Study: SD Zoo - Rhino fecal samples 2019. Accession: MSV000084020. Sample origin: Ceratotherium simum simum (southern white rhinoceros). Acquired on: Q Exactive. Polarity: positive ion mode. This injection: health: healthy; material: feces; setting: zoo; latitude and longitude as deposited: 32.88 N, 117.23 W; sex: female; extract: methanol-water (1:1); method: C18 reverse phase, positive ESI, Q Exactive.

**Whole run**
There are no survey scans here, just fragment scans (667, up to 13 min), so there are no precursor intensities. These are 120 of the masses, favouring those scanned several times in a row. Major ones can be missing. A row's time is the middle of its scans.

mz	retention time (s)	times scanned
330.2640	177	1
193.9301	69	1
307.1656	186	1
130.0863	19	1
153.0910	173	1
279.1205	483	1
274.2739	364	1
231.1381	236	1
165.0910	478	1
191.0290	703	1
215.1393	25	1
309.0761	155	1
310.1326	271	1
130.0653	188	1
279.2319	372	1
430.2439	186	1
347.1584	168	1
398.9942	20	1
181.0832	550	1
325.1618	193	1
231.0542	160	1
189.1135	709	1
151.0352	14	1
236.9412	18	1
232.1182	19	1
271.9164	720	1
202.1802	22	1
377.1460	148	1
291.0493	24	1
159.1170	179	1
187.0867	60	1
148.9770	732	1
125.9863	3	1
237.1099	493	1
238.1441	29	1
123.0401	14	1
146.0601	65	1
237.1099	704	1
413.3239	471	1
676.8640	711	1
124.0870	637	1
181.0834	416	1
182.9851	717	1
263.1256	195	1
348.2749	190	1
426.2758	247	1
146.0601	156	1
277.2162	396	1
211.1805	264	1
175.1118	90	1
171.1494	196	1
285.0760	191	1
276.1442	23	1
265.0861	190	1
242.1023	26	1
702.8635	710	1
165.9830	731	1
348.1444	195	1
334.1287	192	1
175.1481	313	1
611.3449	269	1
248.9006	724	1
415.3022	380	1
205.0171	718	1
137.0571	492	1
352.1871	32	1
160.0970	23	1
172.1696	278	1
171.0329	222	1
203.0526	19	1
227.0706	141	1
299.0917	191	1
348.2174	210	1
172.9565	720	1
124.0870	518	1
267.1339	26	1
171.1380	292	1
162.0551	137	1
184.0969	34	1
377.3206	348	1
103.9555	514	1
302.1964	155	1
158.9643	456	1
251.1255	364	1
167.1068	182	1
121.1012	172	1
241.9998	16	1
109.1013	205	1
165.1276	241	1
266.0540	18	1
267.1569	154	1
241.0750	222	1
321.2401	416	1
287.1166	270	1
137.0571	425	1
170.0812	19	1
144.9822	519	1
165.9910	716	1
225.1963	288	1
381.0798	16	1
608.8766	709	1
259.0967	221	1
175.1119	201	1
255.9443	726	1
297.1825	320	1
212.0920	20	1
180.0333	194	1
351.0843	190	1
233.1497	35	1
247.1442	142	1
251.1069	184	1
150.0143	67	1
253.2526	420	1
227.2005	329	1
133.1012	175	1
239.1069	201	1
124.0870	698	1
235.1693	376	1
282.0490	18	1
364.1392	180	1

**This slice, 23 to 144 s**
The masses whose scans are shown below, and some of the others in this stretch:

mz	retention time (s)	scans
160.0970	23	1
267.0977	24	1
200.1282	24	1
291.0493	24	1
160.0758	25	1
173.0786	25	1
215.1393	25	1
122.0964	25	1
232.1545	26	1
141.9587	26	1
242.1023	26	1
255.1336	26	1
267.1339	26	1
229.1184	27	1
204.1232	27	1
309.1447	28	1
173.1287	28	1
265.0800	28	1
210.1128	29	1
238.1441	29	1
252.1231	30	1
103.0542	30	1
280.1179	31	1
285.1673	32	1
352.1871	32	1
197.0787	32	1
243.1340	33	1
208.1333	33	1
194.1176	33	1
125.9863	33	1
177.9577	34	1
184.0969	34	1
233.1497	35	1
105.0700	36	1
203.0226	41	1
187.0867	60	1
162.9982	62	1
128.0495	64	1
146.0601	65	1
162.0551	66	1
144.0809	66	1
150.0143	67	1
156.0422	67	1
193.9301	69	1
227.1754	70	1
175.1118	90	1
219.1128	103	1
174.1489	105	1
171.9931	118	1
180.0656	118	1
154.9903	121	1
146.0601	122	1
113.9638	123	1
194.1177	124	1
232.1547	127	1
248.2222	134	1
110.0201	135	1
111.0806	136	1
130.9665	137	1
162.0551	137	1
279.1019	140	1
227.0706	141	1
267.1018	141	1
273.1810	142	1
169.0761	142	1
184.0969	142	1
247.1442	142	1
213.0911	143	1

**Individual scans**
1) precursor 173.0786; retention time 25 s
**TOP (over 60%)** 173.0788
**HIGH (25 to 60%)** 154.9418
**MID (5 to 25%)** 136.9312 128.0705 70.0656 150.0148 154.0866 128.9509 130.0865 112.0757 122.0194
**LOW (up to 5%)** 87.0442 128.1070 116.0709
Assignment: Likely inorganic or metal-containing ion. This scan alone may not settle the call. (p = 0.78)

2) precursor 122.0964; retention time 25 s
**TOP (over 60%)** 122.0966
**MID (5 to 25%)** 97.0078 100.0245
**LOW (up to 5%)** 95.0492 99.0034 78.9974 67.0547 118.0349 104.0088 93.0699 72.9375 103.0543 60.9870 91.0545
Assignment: The ion is C8H12N+. This scan alone may not settle the call.

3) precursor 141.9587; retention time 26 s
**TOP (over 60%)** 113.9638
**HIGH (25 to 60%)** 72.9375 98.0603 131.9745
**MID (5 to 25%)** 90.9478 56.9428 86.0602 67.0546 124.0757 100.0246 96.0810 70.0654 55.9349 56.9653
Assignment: Probably not a sample metabolite as such: iron adduct ion, FeC3H4NO2+. This scan alone may not settle the call. (p = 0.95)

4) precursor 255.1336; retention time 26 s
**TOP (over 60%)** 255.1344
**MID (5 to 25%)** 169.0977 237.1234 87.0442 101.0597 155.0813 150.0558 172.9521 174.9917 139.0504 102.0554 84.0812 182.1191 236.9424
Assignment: The ion is C12H19N2O4+. This scan alone may not settle the call. (p = 0.93).
Peak formulas, by exact mass:
- 84.0812 C5H10N+ loss of C7H9NO4
- 87.0442 C4H7O2+ loss of C8H12N2O2
- 101.0597 C5H9O2+ loss of C7H10N2O2
- 102.0554 C4H8NO2+ loss of C8H11NO2
- 139.0504 C6H7N2O2+ loss of C6H12O2
- 150.0558 C8H8NO2+ loss of C4H11NO2
- 155.0813 C7H11N2O2+ loss of C5H8O2
- 169.0977 C8H13N2O2+ loss of C4H6O2
- 237.1234 C12H17N2O3+ loss of H2O
- 255.1344 precursor

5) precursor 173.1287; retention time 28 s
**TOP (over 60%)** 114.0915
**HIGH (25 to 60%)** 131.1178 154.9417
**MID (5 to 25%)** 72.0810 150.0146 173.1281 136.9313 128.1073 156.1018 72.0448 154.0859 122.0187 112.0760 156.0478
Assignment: Likely formula C8H16N2O2 ([M+H]+, ion C8H17N2O2+). (p = 0.89).
Peak formulas, by exact mass:
- 72.0448 C3H6NO+ loss of C5H11NO
- 72.0810 C4H10N+ loss of C4H7NO2
- 112.0760 C6H10NO+ loss of C2H7NO
- 114.0915 C6H12NO+ loss of C2H5NO
- 128.1073 C7H14NO+ loss of CH3NO
- 131.1178 C6H15N2O+ loss of C2H2O
- 156.1018 C8H14NO2+ loss of NH3
- 173.1281 precursor

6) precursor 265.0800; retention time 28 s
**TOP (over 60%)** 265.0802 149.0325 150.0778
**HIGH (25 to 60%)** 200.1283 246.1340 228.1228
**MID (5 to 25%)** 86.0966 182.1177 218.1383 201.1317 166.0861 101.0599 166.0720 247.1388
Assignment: Likely Thymidine, Cc1cn(C2CC(O)C(CO)O2)c(=O)[nH]c1=O (C10H14N2O5, [M+Na]+).

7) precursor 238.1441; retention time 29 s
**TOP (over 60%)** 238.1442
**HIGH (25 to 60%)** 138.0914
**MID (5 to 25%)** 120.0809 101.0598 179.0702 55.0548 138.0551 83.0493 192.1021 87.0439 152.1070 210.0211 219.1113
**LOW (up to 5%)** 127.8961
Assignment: Likely formula C13H19NO3 ([M+H]+, ion C13H20NO3+). (p = 0.70).
Chance of each structure for C13H19NO3 [M+H]+:
- 0.38 7-Angelylretronecine, CC=C(C)C(=O)OC1CCN2CC=C(CO)C12
- 0.07 CC=C(C)C(=O)OCC1=CCN2CCC(O)C12
- 0.06 CC=C(C)C(=O)OCC1=CCN2CC(O)CC12
- 0.05 CC=C(C)C(=O)OC1CC2C(CO)=CCN2C1
- 0.44 other
Peak formulas, by exact mass:
- 55.0548 C4H7+ loss of C9H13NO3
- 83.0493 C5H7O+ loss of C8H13NO2
- 87.0439 C4H7O2+ loss of C9H13NO
- 101.0598 C5H9O2+ loss of C8H11NO
- 120.0809 C8H10N+ loss of C5H10O3
- 138.0551 C7H8NO2+ loss of C6H12O
- 138.0914 C8H12NO+ loss of C5H8O2
- 152.1070 C9H14NO+ loss of C4H6O2
- 179.0702 C10H11O3+ loss of C3H9N
- 192.1021 C11H14NO2+ loss of C2H6O
- 238.1442 precursor

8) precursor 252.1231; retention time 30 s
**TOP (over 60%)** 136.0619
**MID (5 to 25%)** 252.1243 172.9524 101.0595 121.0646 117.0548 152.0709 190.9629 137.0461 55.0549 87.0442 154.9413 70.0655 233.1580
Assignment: The ion is C13H18NO4+. This scan alone may not settle the call.

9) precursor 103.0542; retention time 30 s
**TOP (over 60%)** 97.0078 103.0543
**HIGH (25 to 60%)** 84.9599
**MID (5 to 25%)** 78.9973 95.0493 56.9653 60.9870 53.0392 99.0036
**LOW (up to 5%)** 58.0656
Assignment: The ion is C8H7+. Possibly formed in the source. Much of the strong signal is not assigned to this ion.

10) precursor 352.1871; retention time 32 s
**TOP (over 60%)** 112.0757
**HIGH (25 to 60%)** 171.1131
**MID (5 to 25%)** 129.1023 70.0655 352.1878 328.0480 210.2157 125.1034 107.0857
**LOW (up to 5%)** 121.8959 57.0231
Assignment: Ion formula probably C17H26N3O5+. (p = 0.56).
Peak formulas, by exact mass:
- 70.0655 C4H8N+
- 107.0857 C8H11+
- 112.0757 C6H10NO+
- 129.1023 C6H13N2O+
- 171.1131 C8H15N2O2+ loss of C9H11NO3
- 352.1878 precursor

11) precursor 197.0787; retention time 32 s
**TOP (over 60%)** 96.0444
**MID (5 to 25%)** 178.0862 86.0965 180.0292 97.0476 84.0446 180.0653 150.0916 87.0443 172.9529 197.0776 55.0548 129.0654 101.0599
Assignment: Low-mass fragments fit 101.0599 C5H9O2+, 87.0443 C4H7O2+. No confident formula. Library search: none.

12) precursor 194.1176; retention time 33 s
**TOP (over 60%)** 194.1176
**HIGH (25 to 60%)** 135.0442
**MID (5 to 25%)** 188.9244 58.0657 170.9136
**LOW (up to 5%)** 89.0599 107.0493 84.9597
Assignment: [M]+ of C11H16NO2; best candidate, uncertain: (4-carboxyphenyl)methyl-trimethylazanium, C[N+](C)(C)Cc1ccc(C(=O)O)cc1. (p = 0.67). Class: Benzene and substituted derivatives.
Chance of each structure for C11H16NO2 [M]+:
- 0.67 (4-carboxyphenyl)methyl-trimethylazanium, C[N+](C)(C)Cc1ccc(C(=O)O)cc1
- 0.03 (3-carboxyphenyl)methyl-trimethylazanium, C[N+](C)(C)Cc1cccc(C(=O)O)c1
- 0.30 other
Peak formulas, by exact mass:
- 58.0657 C3H8N+ loss of C8H8O2
- 107.0493 C7H7O+ loss of C4H9NO
- 135.0442 C8H7O2+ loss of C3H9N
- 194.1176 precursor

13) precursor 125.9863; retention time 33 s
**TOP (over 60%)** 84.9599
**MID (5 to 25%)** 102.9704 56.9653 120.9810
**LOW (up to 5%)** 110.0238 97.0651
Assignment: Probably not a sample metabolite as such: calcium adduct ion, CaC3H4NO2+. (p = 0.65)

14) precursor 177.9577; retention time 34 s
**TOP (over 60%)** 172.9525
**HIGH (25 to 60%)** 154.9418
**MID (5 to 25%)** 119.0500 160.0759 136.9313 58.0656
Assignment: Likely inorganic or metal-containing ion. (p = 0.80)

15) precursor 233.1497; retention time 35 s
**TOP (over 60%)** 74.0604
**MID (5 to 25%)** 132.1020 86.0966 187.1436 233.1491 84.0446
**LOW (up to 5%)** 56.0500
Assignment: Likely formula C10H20N2O4 ([M+H]+, ion C10H21N2O4+). (p = 0.99). Class: Carboxylic acids and derivatives.
Peak formulas, by exact mass:
- 56.0500 C3H6N+ loss of C7H15NO4
- 74.0604 C3H8NO+ loss of C7H13NO3
- 84.0446 C4H6NO+ loss of C6H15NO3
- 86.0966 C5H12N+ loss of C5H9NO4
- 132.1020 C6H14NO2+ loss of C4H7NO2
- 187.1436 C9H19N2O2+ loss of CH2O2
- 233.1491 precursor

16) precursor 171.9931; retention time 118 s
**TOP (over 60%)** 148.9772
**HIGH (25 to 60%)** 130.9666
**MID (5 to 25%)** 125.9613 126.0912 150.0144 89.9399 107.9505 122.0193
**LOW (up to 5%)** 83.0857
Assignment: Likely inorganic or metal-containing ion. (p = 0.80)

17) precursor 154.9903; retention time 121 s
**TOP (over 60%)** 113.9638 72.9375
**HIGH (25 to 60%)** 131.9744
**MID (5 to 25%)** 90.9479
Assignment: Likely inorganic or metal-containing ion. (p = 0.80)

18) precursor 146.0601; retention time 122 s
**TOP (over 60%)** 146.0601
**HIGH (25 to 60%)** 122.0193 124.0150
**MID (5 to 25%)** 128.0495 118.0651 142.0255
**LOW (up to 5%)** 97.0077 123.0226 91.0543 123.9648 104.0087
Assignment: The ion is C9H8NO+.

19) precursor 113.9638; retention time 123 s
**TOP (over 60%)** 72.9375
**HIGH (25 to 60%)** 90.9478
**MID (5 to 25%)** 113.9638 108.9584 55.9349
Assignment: Likely inorganic or metal-containing ion. (p = 0.80)

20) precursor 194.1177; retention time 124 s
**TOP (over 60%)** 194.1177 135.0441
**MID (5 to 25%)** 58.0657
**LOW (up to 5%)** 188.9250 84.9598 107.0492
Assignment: [M]+ of C11H16NO2; best candidate, uncertain: (4-carboxyphenyl)methyl-trimethylazanium, C[N+](C)(C)Cc1ccc(C(=O)O)cc1. (p = 0.57).
Chance of each structure for C11H16NO2 [M]+:
- 0.57 (4-carboxyphenyl)methyl-trimethylazanium, C[N+](C)(C)Cc1ccc(C(=O)O)cc1
- 0.06 (3-carboxyphenyl)methyl-trimethylazanium, C[N+](C)(C)Cc1cccc(C(=O)O)c1
- 0.37 other
Peak formulas, by exact mass:
- 58.0657 C3H8N+ loss of C8H8O2
- 107.0492 C7H7O+ loss of C4H9NO
- 135.0441 C8H7O2+ loss of C3H9N
- 194.1177 precursor

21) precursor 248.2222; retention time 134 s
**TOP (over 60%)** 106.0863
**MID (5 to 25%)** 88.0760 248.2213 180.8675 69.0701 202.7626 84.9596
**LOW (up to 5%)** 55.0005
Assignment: Likely formula C13H29NO3 ([M+H]+, ion C13H30NO3+). (p = 0.80). Class: Organonitrogen compounds.
Peak formulas, by exact mass:
- 69.0701 C5H9+
- 88.0760 C4H10NO+ loss of C9H20O2
- 106.0863 C4H12NO2+ loss of C9H18O
- 248.2213 precursor

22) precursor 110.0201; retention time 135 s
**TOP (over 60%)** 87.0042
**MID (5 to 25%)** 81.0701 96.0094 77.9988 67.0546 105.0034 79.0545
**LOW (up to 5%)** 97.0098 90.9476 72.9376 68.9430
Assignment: Likely inorganic or metal-containing ion. This scan alone may not settle the call. (p = 0.90)

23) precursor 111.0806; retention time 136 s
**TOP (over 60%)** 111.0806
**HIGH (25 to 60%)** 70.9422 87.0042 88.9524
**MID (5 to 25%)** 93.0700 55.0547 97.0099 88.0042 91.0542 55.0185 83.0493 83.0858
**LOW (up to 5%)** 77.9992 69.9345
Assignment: The ion is C7H11O+.

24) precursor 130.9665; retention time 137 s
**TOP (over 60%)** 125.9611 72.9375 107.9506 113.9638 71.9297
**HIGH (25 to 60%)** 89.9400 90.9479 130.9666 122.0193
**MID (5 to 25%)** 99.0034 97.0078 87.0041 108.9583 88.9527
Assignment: Likely inorganic or metal-containing ion. (p = 0.80)

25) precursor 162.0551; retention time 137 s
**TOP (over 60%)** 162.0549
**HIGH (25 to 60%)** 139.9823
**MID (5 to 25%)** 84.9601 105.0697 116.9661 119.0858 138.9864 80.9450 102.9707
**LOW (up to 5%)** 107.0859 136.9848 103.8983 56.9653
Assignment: Ion formula probably C9H8NO2+. This scan alone may not settle the call.

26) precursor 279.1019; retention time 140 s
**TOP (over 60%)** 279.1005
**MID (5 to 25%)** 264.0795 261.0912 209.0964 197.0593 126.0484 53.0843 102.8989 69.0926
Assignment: Ion formula probably C18H15O3+.

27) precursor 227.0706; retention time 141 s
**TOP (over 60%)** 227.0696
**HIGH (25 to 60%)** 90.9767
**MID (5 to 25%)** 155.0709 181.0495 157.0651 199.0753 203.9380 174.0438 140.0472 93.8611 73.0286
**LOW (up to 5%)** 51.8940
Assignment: Ion formula probably C14H11O3+. This scan alone may not settle the call.

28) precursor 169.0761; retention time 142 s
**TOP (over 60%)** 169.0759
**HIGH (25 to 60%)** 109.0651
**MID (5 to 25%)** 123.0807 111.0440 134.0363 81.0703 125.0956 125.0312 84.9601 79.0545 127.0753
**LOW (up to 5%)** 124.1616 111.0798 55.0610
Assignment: No confident formula. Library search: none.

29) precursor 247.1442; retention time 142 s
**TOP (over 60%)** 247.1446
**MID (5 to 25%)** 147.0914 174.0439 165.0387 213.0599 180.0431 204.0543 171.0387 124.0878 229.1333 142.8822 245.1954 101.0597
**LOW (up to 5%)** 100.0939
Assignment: Ion formula probably C14H19N2O2+.

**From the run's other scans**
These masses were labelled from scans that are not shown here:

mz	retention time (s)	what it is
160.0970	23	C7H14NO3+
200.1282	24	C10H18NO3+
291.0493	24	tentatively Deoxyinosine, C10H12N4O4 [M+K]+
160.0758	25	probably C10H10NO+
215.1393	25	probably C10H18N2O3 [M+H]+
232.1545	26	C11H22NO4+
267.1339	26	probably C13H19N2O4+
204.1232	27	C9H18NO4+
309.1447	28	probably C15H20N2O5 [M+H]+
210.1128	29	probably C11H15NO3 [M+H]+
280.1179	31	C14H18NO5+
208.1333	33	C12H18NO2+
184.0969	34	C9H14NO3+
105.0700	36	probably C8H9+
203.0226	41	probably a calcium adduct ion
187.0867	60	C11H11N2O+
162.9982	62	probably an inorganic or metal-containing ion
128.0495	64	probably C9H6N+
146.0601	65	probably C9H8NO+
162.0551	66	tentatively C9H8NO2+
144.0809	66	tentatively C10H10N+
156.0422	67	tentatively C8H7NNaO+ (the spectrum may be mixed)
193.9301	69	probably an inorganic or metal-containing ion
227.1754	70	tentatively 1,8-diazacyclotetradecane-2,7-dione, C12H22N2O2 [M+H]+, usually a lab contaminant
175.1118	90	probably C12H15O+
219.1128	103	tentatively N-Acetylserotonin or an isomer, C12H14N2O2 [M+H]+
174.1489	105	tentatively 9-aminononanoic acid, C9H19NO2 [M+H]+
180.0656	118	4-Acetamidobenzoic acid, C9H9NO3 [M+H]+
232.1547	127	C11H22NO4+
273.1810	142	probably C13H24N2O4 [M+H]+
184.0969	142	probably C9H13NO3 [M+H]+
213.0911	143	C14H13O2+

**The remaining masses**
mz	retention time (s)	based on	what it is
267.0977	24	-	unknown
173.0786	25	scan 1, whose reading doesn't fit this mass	unknown
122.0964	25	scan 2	probably C8H12N+
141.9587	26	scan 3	probably an iron adduct ion
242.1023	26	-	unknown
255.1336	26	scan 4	probably C12H19N2O4+
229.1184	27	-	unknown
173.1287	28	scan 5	probably C8H16N2O2 [M+H]+
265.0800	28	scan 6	likely Thymidine, C10H14N2O5 [M+Na]+
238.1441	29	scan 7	probably C13H19NO3 [M+H]+
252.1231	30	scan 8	probably C13H18NO4+
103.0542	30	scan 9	probably C8H7+ (the spectrum may be mixed)
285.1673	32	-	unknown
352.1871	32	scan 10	tentatively C17H26N3O5+
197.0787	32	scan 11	unknown
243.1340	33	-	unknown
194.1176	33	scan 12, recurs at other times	tentatively (4-carboxyphenyl)methyl-trimethylazanium, C11H16NO2 [M]+, usually a lab contaminant (perhaps background, or a peak's tail)
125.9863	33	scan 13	probably a calcium adduct ion
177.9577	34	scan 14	probably an inorganic or metal-containing ion
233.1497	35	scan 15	probably C10H20N2O4 [M+H]+
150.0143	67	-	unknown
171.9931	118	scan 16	probably an inorganic or metal-containing ion
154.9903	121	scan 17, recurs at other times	probably an inorganic or metal-containing ion (perhaps background, or a peak's tail)
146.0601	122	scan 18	probably C9H8NO+
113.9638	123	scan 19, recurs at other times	probably an inorganic or metal-containing ion (perhaps background, or a peak's tail)
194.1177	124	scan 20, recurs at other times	tentatively (4-carboxyphenyl)methyl-trimethylazanium, C11H16NO2 [M]+, usually a lab contaminant (perhaps background, or a peak's tail)
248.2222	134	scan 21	probably C13H29NO3 [M+H]+
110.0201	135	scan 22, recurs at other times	probably an inorganic or metal-containing ion (perhaps background, or a peak's tail)
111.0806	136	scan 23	probably C7H11O+
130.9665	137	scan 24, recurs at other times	probably an inorganic or metal-containing ion (perhaps background, or a peak's tail)
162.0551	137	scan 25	tentatively C9H8NO2+
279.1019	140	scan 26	tentatively C18H15O3+
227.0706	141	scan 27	tentatively C14H11O3+
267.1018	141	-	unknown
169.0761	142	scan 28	unknown
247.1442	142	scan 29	tentatively C14H19N2O2+